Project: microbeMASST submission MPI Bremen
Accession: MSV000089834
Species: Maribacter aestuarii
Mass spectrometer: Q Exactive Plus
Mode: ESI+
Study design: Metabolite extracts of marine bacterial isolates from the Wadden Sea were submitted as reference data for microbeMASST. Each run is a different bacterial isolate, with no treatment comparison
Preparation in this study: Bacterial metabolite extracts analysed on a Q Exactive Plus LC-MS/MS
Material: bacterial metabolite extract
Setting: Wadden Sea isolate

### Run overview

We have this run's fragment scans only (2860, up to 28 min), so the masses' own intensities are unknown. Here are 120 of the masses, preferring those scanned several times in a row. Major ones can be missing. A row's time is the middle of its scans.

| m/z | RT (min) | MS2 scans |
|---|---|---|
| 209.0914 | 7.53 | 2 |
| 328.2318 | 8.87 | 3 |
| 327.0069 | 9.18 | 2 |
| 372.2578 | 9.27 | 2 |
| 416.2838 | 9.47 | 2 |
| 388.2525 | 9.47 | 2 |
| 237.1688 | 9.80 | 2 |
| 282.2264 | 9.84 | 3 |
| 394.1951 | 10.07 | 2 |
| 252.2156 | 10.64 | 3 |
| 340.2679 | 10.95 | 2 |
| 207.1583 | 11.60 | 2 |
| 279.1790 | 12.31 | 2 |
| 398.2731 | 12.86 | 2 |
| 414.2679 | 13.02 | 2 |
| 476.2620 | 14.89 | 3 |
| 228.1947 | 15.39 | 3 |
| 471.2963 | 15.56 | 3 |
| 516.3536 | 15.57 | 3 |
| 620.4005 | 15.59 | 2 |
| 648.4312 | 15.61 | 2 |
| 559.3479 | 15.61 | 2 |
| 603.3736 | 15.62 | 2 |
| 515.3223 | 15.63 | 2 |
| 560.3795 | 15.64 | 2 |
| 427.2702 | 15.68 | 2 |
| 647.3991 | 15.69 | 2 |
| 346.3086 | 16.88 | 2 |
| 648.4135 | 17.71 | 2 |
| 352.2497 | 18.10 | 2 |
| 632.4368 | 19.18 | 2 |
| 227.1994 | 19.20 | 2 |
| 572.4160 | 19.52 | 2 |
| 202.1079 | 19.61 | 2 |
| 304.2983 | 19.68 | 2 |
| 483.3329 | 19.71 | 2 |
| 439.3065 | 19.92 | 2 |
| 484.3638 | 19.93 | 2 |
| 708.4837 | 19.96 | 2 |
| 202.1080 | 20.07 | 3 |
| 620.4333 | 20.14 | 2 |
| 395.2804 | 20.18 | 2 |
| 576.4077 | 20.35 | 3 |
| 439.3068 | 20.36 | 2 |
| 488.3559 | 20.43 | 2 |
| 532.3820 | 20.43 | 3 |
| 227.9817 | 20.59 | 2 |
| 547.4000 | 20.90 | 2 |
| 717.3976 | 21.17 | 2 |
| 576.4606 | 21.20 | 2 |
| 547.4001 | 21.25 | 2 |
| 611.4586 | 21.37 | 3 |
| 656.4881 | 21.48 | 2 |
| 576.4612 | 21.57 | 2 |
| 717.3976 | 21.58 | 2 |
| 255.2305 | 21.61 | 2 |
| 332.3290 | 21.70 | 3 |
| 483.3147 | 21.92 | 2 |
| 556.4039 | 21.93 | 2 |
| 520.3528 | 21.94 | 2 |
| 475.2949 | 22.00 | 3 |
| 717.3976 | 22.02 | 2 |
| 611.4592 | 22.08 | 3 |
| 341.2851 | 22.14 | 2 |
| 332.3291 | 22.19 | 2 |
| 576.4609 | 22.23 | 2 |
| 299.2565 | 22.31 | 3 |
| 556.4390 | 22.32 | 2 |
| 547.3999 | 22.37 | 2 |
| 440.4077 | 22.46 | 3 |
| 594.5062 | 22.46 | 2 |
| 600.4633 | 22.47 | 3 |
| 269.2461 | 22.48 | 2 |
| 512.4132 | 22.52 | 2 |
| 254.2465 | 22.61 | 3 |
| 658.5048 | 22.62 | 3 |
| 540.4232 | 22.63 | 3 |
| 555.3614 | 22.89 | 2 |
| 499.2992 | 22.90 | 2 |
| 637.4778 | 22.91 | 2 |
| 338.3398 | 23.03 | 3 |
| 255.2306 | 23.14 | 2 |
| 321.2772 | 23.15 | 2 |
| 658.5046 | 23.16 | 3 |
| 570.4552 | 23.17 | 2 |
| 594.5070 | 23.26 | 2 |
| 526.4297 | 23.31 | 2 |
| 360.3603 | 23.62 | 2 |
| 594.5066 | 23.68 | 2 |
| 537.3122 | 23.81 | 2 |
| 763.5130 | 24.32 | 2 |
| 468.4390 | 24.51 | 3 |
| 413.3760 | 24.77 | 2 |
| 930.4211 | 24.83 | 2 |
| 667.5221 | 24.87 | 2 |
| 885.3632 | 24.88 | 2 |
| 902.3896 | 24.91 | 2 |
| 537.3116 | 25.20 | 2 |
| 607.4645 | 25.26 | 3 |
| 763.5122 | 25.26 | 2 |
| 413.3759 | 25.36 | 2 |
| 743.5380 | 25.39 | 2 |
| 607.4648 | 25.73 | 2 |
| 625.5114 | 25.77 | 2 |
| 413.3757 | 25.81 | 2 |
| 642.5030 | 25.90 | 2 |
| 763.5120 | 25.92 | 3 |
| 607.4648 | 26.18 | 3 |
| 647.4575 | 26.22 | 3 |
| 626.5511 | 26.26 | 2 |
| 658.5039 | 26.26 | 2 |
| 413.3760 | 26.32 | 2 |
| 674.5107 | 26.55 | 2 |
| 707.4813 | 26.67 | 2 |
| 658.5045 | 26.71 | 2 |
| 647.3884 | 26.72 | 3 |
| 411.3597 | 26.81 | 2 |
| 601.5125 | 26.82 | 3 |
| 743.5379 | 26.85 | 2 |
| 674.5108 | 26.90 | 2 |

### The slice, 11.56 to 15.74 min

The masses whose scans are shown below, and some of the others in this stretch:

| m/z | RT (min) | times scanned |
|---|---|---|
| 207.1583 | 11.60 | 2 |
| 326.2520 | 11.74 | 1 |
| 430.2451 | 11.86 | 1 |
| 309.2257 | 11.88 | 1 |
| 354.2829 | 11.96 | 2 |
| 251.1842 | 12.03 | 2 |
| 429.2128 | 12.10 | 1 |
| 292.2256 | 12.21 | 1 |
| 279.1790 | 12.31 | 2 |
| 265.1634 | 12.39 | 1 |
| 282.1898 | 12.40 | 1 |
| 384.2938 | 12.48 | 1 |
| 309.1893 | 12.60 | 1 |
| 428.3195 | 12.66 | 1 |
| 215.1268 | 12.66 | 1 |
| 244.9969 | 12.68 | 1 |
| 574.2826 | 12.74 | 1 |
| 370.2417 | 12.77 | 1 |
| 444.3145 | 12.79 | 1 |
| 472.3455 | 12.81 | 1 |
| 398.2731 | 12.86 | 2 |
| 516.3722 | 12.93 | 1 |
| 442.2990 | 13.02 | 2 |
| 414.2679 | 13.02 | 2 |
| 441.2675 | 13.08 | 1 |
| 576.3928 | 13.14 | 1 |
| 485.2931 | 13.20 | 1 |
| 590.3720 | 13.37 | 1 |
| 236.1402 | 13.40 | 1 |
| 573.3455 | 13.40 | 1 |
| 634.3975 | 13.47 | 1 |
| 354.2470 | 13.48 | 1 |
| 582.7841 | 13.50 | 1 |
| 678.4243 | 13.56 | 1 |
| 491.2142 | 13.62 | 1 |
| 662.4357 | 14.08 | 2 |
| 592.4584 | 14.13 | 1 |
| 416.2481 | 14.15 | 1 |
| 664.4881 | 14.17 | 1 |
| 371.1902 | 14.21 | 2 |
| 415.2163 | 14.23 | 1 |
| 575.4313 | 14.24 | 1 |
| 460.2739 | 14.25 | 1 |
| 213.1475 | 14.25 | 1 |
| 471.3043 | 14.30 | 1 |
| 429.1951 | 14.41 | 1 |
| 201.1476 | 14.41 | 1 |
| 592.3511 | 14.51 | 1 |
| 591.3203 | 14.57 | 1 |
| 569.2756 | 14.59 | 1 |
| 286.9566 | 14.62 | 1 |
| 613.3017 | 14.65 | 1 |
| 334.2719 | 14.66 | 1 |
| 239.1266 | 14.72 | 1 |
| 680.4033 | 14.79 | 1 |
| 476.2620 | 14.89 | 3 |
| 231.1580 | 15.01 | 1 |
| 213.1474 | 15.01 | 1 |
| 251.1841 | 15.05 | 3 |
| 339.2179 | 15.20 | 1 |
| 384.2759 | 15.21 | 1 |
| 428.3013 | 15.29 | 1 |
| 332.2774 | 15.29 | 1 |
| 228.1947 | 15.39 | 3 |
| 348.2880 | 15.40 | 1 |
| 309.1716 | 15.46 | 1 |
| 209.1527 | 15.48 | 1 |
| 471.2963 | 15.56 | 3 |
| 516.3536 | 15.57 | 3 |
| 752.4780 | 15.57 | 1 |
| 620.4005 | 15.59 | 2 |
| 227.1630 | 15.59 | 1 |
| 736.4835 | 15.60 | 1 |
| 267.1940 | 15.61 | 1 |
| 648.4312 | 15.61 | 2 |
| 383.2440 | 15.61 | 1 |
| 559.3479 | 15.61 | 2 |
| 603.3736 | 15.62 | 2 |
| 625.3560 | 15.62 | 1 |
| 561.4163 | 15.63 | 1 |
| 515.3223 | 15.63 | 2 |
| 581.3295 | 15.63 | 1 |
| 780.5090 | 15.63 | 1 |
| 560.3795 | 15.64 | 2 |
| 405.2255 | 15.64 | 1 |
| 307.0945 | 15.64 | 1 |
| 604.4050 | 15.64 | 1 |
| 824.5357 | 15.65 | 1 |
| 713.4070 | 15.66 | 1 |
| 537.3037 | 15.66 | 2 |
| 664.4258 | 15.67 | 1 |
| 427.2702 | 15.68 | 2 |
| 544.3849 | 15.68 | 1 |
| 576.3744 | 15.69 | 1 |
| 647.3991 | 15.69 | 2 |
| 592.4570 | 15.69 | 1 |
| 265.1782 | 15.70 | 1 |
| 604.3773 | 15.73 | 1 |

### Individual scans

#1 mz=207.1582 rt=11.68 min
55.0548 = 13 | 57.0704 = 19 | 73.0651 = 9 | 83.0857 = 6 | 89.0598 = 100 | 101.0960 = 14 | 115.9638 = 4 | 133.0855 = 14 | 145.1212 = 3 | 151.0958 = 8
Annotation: [M+H]+ of C10H22O4: Triethylene glycol monobutyl ether, CCCCOCCOCCOCCO.
Annotated peaks: 55.0548: C4H7+ | 57.0704: C4H9+ (*CCCC) | 73.0651: C4H9O+ (*OCCCC) | 83.0857: C6H11+ | 89.0598: C4H9O2+ (*CCOCCO) | 101.0960: C6H13O+ (*CCOCCCC) | 133.0855: C6H13O3+ (*CCOCCOCCO) | 151.0958: C6H15O4+ (*OCCOCCOCCO)
Chance of each structure for C10H22O4 [M+H]+: Triethylene glycol monobutyl ether, CCCCOCCOCCOCCO, p=0.96 | something else, p=0.04

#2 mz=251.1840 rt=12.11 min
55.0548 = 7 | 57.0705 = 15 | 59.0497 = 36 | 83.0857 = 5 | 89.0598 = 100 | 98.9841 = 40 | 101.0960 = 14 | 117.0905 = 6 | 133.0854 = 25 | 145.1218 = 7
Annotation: C12H27O5+; most likely C12H26O5 as [M+H]+. No structure assigned. Class: Organooxygen compounds.
Annotated peaks: 55.0548: C4H7+ | 57.0705: C4H9+ | 59.0497: C3H7O+ | 83.0857: C6H11+ | 89.0598: C4H9O2+ | 101.0960: C6H13O+ | 117.0905: C6H13O2+ | 133.0854: C6H13O3+ | 145.1218: C8H17O2+
Chance of each structure for C12H26O5 [M+H]+: Tetraethyleneglycol monobutyl ether, CCCCOCCOCCOCCOCCO, p=0.24 | something else, p=0.76

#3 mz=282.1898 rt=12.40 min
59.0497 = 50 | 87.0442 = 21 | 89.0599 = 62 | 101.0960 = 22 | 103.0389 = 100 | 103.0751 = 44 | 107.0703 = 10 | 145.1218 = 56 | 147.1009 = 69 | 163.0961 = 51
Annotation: C12H28NO6+; most likely C12H24O6 as [M+NH4]+. No structure assigned.
Annotated peaks: 59.0497: C3H7O+ | 87.0442: C4H7O2+ | 89.0599: C4H9O2+ | 101.0960: C6H13O+ | 103.0389: C4H7O3+ | 103.0751: C5H11O2+ | 107.0703: C4H11O3+ | 145.1218: C8H17O2+ | 147.1009: C7H15O3+ | 163.0961: C7H15O4+
Chance of each structure for C12H24O6 [M+NH4]+: 2-[2-[2-(2-butoxyethoxy)ethoxy]ethoxy]acetic acid, CCCCOCCOCCOCCOCC(=O)O, p=0.51 | something else, p=0.49

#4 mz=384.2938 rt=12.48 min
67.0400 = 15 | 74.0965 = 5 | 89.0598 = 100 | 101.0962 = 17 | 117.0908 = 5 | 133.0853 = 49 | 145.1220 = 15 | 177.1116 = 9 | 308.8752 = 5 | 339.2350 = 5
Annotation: C18H42NO7+; most likely C18H38O7 as [M+NH4]+. No structure assigned.
Annotated peaks: 89.0598: C4H9O2+ | 101.0962: C6H13O+ | 117.0908: C6H13O2+ | 133.0853: C6H13O3+ | 145.1220: C8H17O2+ | 177.1116: C8H17O4+
Chance of each structure for C18H38O7 [M+NH4]+: CCCCOCCOCCOCCOCCOCCOCCOCC, p=0.48 | CCCCCCOCCOCCOCCOCCOCCOCCO, p=0.07 | something else, p=0.45

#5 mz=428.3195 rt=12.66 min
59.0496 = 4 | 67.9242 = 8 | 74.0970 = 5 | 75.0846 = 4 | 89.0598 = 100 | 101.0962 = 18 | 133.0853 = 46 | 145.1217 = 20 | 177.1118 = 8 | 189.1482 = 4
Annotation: C20H46NO8+; most likely C20H42O8 as [M+NH4]+. No structure assigned.
Annotated peaks: 59.0496: C3H7O+ | 89.0598: C4H9O2+ | 101.0962: C6H13O+ | 133.0853: C6H13O3+ | 145.1217: C8H17O2+ | 177.1118: C8H17O4+ | 189.1482: C10H21O3+
Chance of each structure for C20H42O8 [M+NH4]+: CCCCOCCOCCOCCOCCOCCOCCOCCOCC, p=0.19 | CCCCCCOCCOCCOCCOCCOCCOCCOCCO, p=0.05 | something else, p=0.76

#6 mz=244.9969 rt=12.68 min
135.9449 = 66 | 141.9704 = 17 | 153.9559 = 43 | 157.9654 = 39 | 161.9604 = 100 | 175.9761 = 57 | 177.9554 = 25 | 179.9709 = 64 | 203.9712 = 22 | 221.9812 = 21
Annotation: Reads as inorganic or metal-containing ion.

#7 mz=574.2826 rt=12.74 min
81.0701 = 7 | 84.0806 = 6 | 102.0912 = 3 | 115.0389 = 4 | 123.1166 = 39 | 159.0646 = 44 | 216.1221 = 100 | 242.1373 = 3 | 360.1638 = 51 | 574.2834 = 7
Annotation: Tentative composition C27H44NO12+.
Annotated peaks: 81.0701: C6H9+ | 84.0806: C5H10N+ | 115.0389: C5H7O3+ | 159.0646: C7H11O4+ | 216.1221: C10H18NO4+ | 360.1638: C16H26NO8+ | 574.2834: C27H44NO12+ precursor

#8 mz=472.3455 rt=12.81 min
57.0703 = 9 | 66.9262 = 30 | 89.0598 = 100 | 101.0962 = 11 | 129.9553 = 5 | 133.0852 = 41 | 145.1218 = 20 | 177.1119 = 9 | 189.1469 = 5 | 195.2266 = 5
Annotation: C22H50NO9+; most likely C22H46O9 as [M+NH4]+. No structure assigned.
Annotated peaks: 57.0703: C4H9+ | 89.0598: C4H9O2+ | 101.0962: C6H13O+ | 133.0852: C6H13O3+ | 145.1218: C8H17O2+ | 177.1119: C8H17O4+

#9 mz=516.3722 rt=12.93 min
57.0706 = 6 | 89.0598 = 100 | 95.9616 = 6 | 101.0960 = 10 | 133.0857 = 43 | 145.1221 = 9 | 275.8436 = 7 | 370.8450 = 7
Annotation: C24H54NO10+; most likely C24H50O10 as [M+NH4]+. No structure assigned.
Annotated peaks: 57.0706: C4H9+ | 89.0598: C4H9O2+ | 101.0960: C6H13O+ | 133.0857: C6H13O3+ | 145.1221: C8H17O2+
Chance of each structure for C24H50O10 [M+NH4]+: CCCCOCCOCCOCCOCCOCCOCCOCCOCCOCCOCC, p=0.18 | CCCCCCOCCOCCOCCOCCOCCOCCOCCOCCOCCO, p=0.07 | something else, p=0.75

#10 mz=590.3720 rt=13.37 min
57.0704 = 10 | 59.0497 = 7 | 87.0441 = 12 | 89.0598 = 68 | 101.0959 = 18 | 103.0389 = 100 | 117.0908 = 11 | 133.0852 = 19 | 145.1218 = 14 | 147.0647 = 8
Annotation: Tentatively CCCCOCCOCCOCCOCCOCCOCCOCCOCCOCCOCCOCC(=O)O (C26H52O13, [M+NH4]+). Class: Carboxylic acids and derivatives.
Annotated peaks: 57.0704: C4H9+ | 59.0497: C3H7O+ | 87.0441: C4H7O2+ | 89.0598: C4H9O2+ | 101.0959: C6H13O+ | 103.0389: C4H7O3+ | 117.0908: C6H13O2+ | 133.0852: C6H13O3+ | 145.1218: C8H17O2+ | 147.0647: C6H11O4+
Chance of each structure for C26H52O13 [M+NH4]+: CCCCOCCOCCOCCOCCOCCOCCOCCOCCOCCOCCOCC(=O)O, p=0.68 | something else, p=0.32

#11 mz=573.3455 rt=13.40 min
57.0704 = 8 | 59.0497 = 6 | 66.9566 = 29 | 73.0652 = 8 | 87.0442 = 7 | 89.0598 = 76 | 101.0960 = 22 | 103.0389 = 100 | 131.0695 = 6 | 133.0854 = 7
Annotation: Appears at about the same time as scan 10, and the two masses fit one molecule, C26H52O13, as [M+NH4]+ there and [M+H]+ here. The ion is then C26H53O13+.
Annotated peaks: 57.0704: C4H9+ | 59.0497: C3H7O+ | 73.0652: C4H9O+ | 87.0442: C4H7O2+ | 89.0598: C4H9O2+ | 101.0960: C6H13O+ | 103.0389: C4H7O3+ | 131.0695: C6H11O3+ | 133.0854: C6H13O3+

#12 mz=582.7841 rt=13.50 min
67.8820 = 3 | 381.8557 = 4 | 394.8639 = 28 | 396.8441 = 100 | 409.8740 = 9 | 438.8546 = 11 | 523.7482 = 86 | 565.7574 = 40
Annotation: Reads as inorganic or metal-containing ion.

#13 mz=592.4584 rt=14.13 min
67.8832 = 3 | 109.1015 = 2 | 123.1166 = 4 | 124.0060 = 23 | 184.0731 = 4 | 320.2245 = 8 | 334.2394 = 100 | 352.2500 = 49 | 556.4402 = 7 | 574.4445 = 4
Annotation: C32H66NO6S+; most likely C32H65NO6S as [M+H]+. No structure assigned.

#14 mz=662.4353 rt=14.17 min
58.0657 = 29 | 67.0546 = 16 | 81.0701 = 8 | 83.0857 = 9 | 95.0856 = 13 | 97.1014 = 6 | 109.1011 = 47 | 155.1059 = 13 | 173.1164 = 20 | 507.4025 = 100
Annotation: C34H65NO9P+; most likely C34H64NO9P as [M+H]+. No structure assigned.
Annotated peaks: 58.0657: C3H8N+ | 67.0546: C5H7+ | 81.0701: C6H9+ | 83.0857: C6H11+ | 95.0856: C7H11+ | 97.1014: C7H13+ | 109.1011: C8H13+ | 155.1059: C9H15O2+ | 173.1164: C9H17O3+ | 507.4025: C31H55O5+

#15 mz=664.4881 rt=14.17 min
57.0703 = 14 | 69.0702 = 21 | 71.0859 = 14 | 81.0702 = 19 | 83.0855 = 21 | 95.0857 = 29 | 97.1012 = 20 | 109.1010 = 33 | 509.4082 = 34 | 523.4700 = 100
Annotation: The ion is C35H71NO8P+.
Annotated peaks: 57.0703: C4H9+ | 69.0702: C5H9+ | 71.0859: C5H11+ | 81.0702: C6H9+ | 83.0855: C6H11+ | 95.0857: C7H11+ | 97.1012: C7H13+ | 109.1010: C8H13+ | 509.4082: C30H55NO5+• | 523.4700: C33H63O4+

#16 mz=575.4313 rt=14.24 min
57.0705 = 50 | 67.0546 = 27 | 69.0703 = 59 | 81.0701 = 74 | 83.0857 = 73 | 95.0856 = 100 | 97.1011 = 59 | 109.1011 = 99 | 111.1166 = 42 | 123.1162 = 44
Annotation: Tentative composition C32H63O6S+. This ion alone may not settle the call.
Annotated peaks: 57.0705: C4H9+ | 67.0546: C5H7+ | 69.0703: C5H9+ | 81.0701: C6H9+ | 83.0857: C6H11+ | 95.0856: C7H11+ | 97.1011: C7H13+ | 109.1011: C8H13+ | 111.1166: C8H15+

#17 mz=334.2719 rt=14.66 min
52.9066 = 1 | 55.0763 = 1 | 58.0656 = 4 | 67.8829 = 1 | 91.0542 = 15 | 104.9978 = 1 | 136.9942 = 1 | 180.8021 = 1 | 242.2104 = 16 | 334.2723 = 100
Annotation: C21H36NO2+; most likely C21H36NO2 as [M]+. No structure assigned. Class: Benzene and substituted derivatives.
Annotated peaks: 58.0656: C3H8N+ | 91.0542: C7H7+ | 242.2104: C14H28NO2+ | 334.2723: C21H36NO2+ precursor
Chance of each structure for C21H36NO2 [M]+: C[N+](C)(CCCCCCCCCCCC(=O)O)Cc1ccccc1 (in silico), p=0.20 | something else, p=0.80

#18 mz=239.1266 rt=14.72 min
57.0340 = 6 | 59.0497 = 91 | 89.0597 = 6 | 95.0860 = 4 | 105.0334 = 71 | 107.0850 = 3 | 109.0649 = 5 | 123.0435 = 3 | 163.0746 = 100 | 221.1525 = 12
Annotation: C13H19O4+; most likely C13H18O4 as [M+H]+. No structure assigned.
Annotated peaks: 57.0340: C3H5O+ | 59.0497: C3H7O+ | 89.0597: C4H9O2+ | 95.0860: C7H11+ | 105.0334: C7H5O+ | 109.0649: C7H9O+ | 163.0746: C10H11O2+
Chance of each structure for C13H18O4 [M+H]+: 1-(2-hydroxypropoxy)propan-2-yl benzoate, CC(O)COCC(C)OC(=O)c1ccccc1, p=0.10 | something else, p=0.90

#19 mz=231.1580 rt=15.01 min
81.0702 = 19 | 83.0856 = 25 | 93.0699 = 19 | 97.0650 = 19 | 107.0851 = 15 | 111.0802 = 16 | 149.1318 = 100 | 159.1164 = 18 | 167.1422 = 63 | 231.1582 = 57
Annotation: C12H23O4+; most likely C12H22O4 as [M+H]+. No structure assigned. Class: Fatty Acyls.
Annotated peaks: 81.0702: C6H9+ | 83.0856: C6H11+ | 93.0699: C7H9+ | 97.0650: C6H9O+ | 107.0851: C8H11+ | 111.0802: C7H11O+ | 149.1318: C11H17+ | 159.1164: C12H15+ | 167.1422: C11H19O+ | 231.1582: C12H23O4+ precursor
Chance of each structure for C12H22O4 [M+H]+: Dodecanedioic acid, O=C(O)CCCCCCCCCCC(=O)O, p=0.39 | something else, p=0.61

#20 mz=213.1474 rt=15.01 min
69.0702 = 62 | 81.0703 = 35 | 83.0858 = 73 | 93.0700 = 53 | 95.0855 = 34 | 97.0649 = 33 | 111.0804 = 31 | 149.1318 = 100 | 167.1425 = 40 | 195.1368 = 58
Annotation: Comes out with scan 19, and together they fit one molecule, C12H22O4, as [M+H]+ there and [M+H-H2O]+ here. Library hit: Dodecanedioic acid; C12H22O4; [M+H-H2O]+; O=C(O)CCCCCCCCCCC(=O)O. Shorthand FA 12:1;O2. Chain isomers are possible.
Annotated peaks: 69.0702: C5H9+ | 81.0703: C6H9+ | 83.0858: C6H11+ | 93.0700: C7H9+ | 95.0855: C7H11+ | 97.0649: C6H9O+ | 111.0804: C7H11O+ | 149.1318: C11H17+ | 167.1425: C11H19O+ | 195.1368: C12H19O2+

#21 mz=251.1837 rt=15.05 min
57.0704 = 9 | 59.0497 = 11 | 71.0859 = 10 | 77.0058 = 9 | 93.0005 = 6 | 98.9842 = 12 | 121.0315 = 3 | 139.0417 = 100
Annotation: C12H27O5+; most likely C12H26O5 as [M+H]+. No structure assigned. Some main peaks are unassigned, so the spectrum may be mixed.

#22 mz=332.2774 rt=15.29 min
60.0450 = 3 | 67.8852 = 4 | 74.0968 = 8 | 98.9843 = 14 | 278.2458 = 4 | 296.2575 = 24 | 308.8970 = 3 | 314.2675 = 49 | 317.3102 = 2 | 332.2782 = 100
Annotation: C18H38NO4+; most likely C18H37NO4 as [M+H]+. No structure assigned.

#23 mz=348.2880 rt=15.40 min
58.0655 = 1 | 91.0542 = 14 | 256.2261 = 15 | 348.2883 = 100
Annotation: C22H38NO2+; most likely C22H38NO2 as [M]+. No structure assigned.
Annotated peaks: 58.0655: C3H8N+ | 91.0542: C7H7+ | 256.2261: C15H30NO2+ | 348.2883: C22H38NO2+ precursor
Chance of each structure for C22H38NO2 [M]+: C[N+](C)(CCCCCCCCCCCCC(=O)O)Cc1ccccc1 (in silico), p=0.16 | Benzyl-(1-methoxycarbonyl-undecyl)-dimethyl-ammonium, CCCCCCCCCCC(C(=O)OC)[N+](C)(C)Cc1ccccc1, p=0.07 | something else, p=0.77

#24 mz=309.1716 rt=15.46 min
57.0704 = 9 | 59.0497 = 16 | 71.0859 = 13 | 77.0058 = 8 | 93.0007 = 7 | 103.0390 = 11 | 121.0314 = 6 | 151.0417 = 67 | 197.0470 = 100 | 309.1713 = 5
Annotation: Level 4: C14H29O5S+.
Annotated peaks: 57.0704: C4H9+ | 59.0497: C3H7O+ | 71.0859: C5H11+ | 77.0058: C2H5OS+ | 93.0007: C2H5O2S+ | 103.0390: C4H7O3+ | 121.0314: C4H9O2S+ | 151.0417: C5H11O3S+ | 197.0470: C6H13O5S+ | 309.1713: C14H29O5S+ precursor

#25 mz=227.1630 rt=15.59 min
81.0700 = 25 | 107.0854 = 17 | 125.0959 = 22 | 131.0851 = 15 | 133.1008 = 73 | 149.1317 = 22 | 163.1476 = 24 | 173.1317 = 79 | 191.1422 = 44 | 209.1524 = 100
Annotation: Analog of 7-methylidene-10-oxo-4-propan-2-ylundec-5-enoic acid (C=C(C=CC(CCC(=O)O)C(C)C)CCC(C)=O); mass difference -26.0157, -C2H2. 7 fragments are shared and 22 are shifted. Likely C13H22O3, observed as [M+H]+. The scaffold is a hypothesis.
Annotated peaks: 81.0700: C6H9+ | 107.0854: C8H11+ | 131.0851: C10H11+ | 133.1008: C10H13+ | 149.1317: C11H17+ | 163.1476: C12H19+ | 173.1317: C13H17+ | 191.1422: C13H19O+ | 209.1524: C13H21O2+

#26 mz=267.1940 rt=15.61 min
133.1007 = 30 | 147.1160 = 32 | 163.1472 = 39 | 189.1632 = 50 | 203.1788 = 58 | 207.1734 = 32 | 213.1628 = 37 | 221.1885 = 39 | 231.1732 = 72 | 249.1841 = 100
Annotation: C16H27O3+; most likely C16H26O3 as [M+H]+. No structure assigned.
Annotated peaks: 133.1007: C10H13+ | 147.1160: C11H15+ | 163.1472: C12H19+ | 189.1632: C14H21+ | 203.1788: C15H23+ | 207.1734: C14H23O+ | 213.1628: C16H21+ | 231.1732: C16H23O+ | 249.1841: C16H25O2+

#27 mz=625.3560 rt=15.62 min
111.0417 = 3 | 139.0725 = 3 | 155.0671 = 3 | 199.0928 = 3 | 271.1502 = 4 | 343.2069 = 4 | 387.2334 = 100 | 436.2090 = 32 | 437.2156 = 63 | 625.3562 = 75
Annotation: Tentative composition C28H58NaO11S+. This ion alone may not settle the call.

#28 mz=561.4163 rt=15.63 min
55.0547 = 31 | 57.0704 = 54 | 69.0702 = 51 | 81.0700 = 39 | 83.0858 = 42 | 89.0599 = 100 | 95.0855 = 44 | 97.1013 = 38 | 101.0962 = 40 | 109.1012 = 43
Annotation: Tentative composition C31H61O6S+. This ion alone may not settle the call.
Annotated peaks: 55.0547: C4H7+ | 57.0704: C4H9+ | 69.0702: C5H9+ | 81.0700: C6H9+ | 83.0858: C6H11+ | 95.0855: C7H11+ | 97.1013: C7H13+ | 101.0962: C6H13O+ | 109.1012: C8H13+

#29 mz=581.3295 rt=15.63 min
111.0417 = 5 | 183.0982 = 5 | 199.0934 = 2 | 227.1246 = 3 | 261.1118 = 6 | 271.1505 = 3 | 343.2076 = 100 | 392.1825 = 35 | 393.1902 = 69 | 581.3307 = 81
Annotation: C26H54NaO10S+; most likely C26H54O10S as [M+Na]+. No structure assigned. This ion alone may not settle the call.
Annotated peaks: 111.0417: C4H8NaO2+ | 183.0982: C8H16NaO3+ | 261.1118: C15H17O4+ | 343.2076: C16H32NaO6+ | 393.1902: C16H34NaO7S+ | 581.3307: C26H54NaO10S+ precursor

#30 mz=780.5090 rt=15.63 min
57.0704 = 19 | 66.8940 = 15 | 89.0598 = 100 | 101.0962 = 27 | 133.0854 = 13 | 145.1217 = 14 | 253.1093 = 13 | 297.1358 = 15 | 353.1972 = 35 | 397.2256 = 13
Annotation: Fragments with one fitting formula: 145.1217 C8H17O2+, 133.0854 C6H13O3+, 101.0962 C6H13O+, 89.0598 C4H9O2+, 57.0704 C4H9+. Possible markers: 89.0598 (polyethylene glycol unit). No formula scored well. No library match.

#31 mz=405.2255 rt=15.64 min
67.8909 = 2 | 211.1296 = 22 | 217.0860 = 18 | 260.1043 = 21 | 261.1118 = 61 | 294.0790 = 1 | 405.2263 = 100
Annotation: Tentative composition C18H38NaO6S+.

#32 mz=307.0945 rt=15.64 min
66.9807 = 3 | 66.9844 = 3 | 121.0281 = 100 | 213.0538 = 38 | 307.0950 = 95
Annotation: C19H15O4+; most likely C19H14O4 as [M+H]+. No structure assigned.
Annotated peaks: 121.0281: C7H5O2+ | 213.0538: C13H9O3+ | 307.0950: C19H15O4+ precursor

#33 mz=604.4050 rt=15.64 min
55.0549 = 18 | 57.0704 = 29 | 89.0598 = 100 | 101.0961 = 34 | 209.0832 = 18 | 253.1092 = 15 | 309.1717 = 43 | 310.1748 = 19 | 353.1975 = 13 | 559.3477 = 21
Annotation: Tentative composition C28H62NO10S+. A better scan would help confirm this.
Annotated peaks: 55.0549: C4H7+ | 57.0704: C4H9+ | 89.0598: C4H9O2+ | 101.0961: C6H13O+

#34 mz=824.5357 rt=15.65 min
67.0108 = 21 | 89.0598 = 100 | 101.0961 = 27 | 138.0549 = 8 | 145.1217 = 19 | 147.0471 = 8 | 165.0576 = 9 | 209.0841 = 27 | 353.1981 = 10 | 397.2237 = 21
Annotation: Fragments with one fitting formula: 145.1217 C8H17O2+, 138.0549 C7H8NO2+, 101.0961 C6H13O+, 89.0598 C4H9O2+. Possible markers: 89.0598 (polyethylene glycol unit). No formula scored well. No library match.

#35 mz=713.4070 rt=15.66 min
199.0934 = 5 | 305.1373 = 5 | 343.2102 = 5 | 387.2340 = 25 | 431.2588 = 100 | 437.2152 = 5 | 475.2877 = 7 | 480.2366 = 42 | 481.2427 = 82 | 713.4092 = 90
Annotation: Tentative composition C32H66NaO13S+. This ion alone may not settle the call.
Annotated peaks: 199.0934: C8H16NaO4+ | 305.1373: C17H21O5+ | 343.2102: C18H31O6+ | 475.2877: C22H44NaO9+ | 481.2427: C20H42NaO9S+ | 713.4092: C32H66NaO13S+ precursor

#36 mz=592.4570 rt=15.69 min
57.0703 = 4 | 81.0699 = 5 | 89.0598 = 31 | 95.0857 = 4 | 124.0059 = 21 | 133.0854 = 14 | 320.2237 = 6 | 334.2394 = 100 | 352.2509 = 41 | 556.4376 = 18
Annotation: C32H66NO6S+; most likely C32H65NO6S as [M+H]+. No structure assigned. Class: Fatty Acyls.
Annotated peaks: 57.0703: C4H9+ | 81.0699: C6H9+ | 95.0857: C7H11+ | 124.0059: C2H6NO3S+ | 352.2509: C17H38NO4S+ | 556.4376: C32H62NO4S+
Chance of each structure for C32H65NO6S [M+H]+: CC(C)CCCCCCCCCCCC(O)C(CS(=O)(=O)O)NC(=O)C(O)CCCCCCCCCCC(C)C, p=0.23 | CCCCCCCCCCCCCCC(O)C(CS(=O)(=O)O)NC(=O)C(O)CCCCCCCCCCCCC, p=0.03 | something else, p=0.74

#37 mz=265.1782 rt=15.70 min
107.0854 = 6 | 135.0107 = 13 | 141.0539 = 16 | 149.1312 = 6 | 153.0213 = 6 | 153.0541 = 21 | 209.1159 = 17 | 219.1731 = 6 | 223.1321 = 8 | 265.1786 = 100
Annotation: The ion is C16H25O3+.
Annotated peaks: 107.0854: C8H11+ | 141.0539: C7H9O3+ | 153.0541: C8H9O3+ | 223.1321: C13H19O3+ | 265.1786: C16H25O3+ precursor

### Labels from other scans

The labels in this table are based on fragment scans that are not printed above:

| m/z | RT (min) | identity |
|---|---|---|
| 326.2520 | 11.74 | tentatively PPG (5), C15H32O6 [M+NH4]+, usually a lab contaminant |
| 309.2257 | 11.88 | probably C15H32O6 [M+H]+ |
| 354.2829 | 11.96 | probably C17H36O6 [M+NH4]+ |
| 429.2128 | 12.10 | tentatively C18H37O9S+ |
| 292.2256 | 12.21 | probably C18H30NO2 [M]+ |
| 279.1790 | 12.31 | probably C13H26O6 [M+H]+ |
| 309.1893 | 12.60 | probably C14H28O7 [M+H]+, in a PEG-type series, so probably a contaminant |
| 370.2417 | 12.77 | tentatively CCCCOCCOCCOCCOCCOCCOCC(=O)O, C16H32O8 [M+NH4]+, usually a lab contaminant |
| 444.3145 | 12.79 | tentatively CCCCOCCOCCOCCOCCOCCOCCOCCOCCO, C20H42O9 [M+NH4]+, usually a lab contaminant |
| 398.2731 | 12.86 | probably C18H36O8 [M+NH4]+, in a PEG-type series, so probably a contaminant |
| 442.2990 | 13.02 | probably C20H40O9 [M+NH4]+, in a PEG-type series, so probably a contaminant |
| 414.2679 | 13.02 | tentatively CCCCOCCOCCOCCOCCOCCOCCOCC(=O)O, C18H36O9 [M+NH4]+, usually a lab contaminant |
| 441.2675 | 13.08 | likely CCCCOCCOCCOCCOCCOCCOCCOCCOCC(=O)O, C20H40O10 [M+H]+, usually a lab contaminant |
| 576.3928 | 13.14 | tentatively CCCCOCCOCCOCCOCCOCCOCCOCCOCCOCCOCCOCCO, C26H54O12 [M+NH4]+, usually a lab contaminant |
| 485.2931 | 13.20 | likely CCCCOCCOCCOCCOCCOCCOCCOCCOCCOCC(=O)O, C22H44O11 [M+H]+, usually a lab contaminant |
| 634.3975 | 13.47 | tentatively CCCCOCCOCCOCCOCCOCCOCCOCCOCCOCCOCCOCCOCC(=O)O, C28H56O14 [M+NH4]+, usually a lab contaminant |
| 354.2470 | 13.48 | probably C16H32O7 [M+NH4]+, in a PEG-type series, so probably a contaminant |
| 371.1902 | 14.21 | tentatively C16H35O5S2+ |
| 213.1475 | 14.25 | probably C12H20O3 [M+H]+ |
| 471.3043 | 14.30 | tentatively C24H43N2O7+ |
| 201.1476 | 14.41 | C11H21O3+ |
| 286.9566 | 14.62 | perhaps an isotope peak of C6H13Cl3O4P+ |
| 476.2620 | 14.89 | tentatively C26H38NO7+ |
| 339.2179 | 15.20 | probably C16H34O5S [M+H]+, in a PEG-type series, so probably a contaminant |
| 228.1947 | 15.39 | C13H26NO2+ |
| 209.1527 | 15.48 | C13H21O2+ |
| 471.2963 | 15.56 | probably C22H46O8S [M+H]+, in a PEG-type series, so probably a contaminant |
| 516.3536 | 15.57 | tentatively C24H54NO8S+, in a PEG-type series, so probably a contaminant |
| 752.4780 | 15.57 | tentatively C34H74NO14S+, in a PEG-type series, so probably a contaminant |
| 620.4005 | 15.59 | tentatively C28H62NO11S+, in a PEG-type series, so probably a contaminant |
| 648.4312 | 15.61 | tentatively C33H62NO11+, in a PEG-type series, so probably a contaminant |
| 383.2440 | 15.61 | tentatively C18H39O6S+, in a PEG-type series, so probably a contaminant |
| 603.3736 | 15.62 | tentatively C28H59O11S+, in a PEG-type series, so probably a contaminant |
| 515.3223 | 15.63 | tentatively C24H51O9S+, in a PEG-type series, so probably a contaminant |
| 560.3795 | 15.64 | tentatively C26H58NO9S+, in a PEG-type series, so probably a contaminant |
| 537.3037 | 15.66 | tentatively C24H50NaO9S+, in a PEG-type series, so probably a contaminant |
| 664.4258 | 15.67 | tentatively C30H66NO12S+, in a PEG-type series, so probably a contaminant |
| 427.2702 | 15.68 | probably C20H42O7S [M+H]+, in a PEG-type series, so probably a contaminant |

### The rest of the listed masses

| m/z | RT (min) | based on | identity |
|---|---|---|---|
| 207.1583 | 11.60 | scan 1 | Triethylene glycol monobutyl ether, C10H22O4 [M+H]+, usually a lab contaminant |
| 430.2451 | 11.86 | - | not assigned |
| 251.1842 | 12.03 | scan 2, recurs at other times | probably C12H26O5 [M+H]+ (perhaps background, or a peak's tail) |
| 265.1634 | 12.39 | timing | probably [M+H]+ of the molecule that gives 282.1898 (C12H24O6), in a PEG-type series, so probably a contaminant |
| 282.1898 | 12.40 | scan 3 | probably C12H24O6 [M+NH4]+, in a PEG-type series, so probably a contaminant |
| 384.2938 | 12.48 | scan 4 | probably C18H38O7 [M+NH4]+ |
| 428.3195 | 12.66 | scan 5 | probably C20H42O8 [M+NH4]+ |
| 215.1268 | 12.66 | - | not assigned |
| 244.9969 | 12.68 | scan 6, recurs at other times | probably an inorganic or metal-containing ion (perhaps background, or a peak's tail) |
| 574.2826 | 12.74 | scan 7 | tentatively C27H44NO12+ |
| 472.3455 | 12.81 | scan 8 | probably C22H46O9 [M+NH4]+ |
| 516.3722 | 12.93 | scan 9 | probably C24H50O10 [M+NH4]+ |
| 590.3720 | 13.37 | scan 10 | tentatively CCCCOCCOCCOCCOCCOCCOCCOCCOCCOCCOCCOCC(=O)O, C26H52O13 [M+NH4]+, usually a lab contaminant |
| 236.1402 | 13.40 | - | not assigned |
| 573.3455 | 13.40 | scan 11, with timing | probably [M+H]+ of the molecule that gives 590.3720 (tentatively CCCCOCCOCCOCCOCCOCCOCCOCCOCCOCCOCCOCC(=O)O), usually a lab contaminant |
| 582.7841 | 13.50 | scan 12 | probably an inorganic or metal-containing ion |
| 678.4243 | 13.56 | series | likely a PEG-type polymer or detergent, one of a series 44.026 Da apart in neutral mass |
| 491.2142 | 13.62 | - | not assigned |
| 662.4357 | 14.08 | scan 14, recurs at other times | probably C34H64NO9P [M+H]+ (perhaps background, or a peak's tail) |
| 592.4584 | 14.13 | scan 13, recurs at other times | probably C32H65NO6S [M+H]+ (perhaps background, or a peak's tail) |
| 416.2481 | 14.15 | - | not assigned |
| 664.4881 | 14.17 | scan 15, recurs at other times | C35H71NO8P+ (perhaps background, or a peak's tail) |
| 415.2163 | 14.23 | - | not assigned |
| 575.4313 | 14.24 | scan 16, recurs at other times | tentatively C32H63O6S+ (perhaps background, or a peak's tail) |
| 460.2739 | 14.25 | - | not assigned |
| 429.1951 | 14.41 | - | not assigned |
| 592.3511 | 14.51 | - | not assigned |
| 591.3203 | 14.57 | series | likely a PEG-type polymer or detergent, one of a series 44.026 Da apart in neutral mass |
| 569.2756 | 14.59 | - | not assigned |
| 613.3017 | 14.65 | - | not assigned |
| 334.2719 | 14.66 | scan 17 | probably C21H36NO2 [M]+ |
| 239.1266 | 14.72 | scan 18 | probably C13H18O4 [M+H]+ |
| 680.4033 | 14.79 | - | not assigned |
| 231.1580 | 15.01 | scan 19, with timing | probably [M+H]+ of the molecule that gives 213.1474 (putatively Dodecanedioic acid or an isomer) |
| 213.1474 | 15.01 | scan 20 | putatively Dodecanedioic acid or an isomer, C12H22O4 [M+H-H2O]+ |
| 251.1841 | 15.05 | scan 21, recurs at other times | probably C12H26O5 [M+H]+ (the spectrum may be mixed) (perhaps background, or a peak's tail) |
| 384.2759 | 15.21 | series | likely a PEG-type polymer or detergent, one of a series 44.026 Da apart in neutral mass |
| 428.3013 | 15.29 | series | likely a PEG-type polymer or detergent, one of a series 44.026 Da apart in neutral mass |
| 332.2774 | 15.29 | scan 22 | probably C18H37NO4 [M+H]+ |
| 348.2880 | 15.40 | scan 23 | probably C22H38NO2 [M]+ |
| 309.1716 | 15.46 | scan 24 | C14H29O5S+ |
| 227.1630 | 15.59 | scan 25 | probably C13H22O3 [M+H]+ |
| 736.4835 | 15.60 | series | likely a PEG-type polymer or detergent, one of a series 44.026 Da apart in neutral mass |
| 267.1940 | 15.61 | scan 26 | probably C16H26O3 [M+H]+ |
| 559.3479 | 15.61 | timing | probably [M+H]+ of the molecule that gives 581.3295 (C26H54O10S), in a PEG-type series, so probably a contaminant |
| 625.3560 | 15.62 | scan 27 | tentatively C28H58NaO11S+, in a PEG-type series, so probably a contaminant |
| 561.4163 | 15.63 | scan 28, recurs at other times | tentatively C31H61O6S+ (perhaps background, or a peak's tail) |
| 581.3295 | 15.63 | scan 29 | probably C26H54O10S [M+Na]+, in a PEG-type series, so probably a contaminant |
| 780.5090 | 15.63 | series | likely a PEG-type polymer or detergent, one of a series 44.026 Da apart in neutral mass |
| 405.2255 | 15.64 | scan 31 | tentatively C18H38NaO6S+, in a PEG-type series, so probably a contaminant |
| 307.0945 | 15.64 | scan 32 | probably C19H14O4 [M+H]+ |
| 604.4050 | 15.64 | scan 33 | tentatively C28H62NO10S+, in a PEG-type series, so probably a contaminant |
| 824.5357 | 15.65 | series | likely a PEG-type polymer or detergent, one of a series 44.026 Da apart in neutral mass |
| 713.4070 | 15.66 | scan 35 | tentatively C32H66NaO13S+, in a PEG-type series, so probably a contaminant |
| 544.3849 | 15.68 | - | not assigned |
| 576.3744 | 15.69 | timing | probably [M+NH4]+ of the molecule that gives 581.3295 (C26H54O10S), in a PEG-type series, so probably a contaminant |
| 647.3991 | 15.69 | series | likely a PEG-type polymer or detergent, one of a series 44.026 Da apart in neutral mass |
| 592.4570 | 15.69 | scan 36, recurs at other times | probably C32H65NO6S [M+H]+ (perhaps background, or a peak's tail) |
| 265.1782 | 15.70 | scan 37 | C16H25O3+ |
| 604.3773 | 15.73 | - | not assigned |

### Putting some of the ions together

- At 12.40 min, 2 masses probably come from one molecule, C12H24O6, in a PEG-type series, so probably a contaminant: 282.1898 [M+NH4]+ and 265.1634 [M+H]+.
- At 13.37 min, 2 masses probably come from one molecule, tentatively CCCCOCCOCCOCCOCCOCCOCCOCCOCCOCCOCCOCC(=O)O (C26H52O13), usually a lab contaminant: 590.3720 [M+NH4]+ and 573.3455 [M+H]+.
- At 15.01 min, 2 masses probably come from one molecule, putatively Dodecanedioic acid or an isomer (C12H22O4): 213.1474 [M+H-H2O]+ and 231.1580 [M+H]+.
- At 15.63 min, 3 masses probably come from one molecule, C26H54O10S, in a PEG-type series, so probably a contaminant: 581.3295 [M+Na]+, 559.3479 [M+H]+ and 576.3744 [M+NH4]+.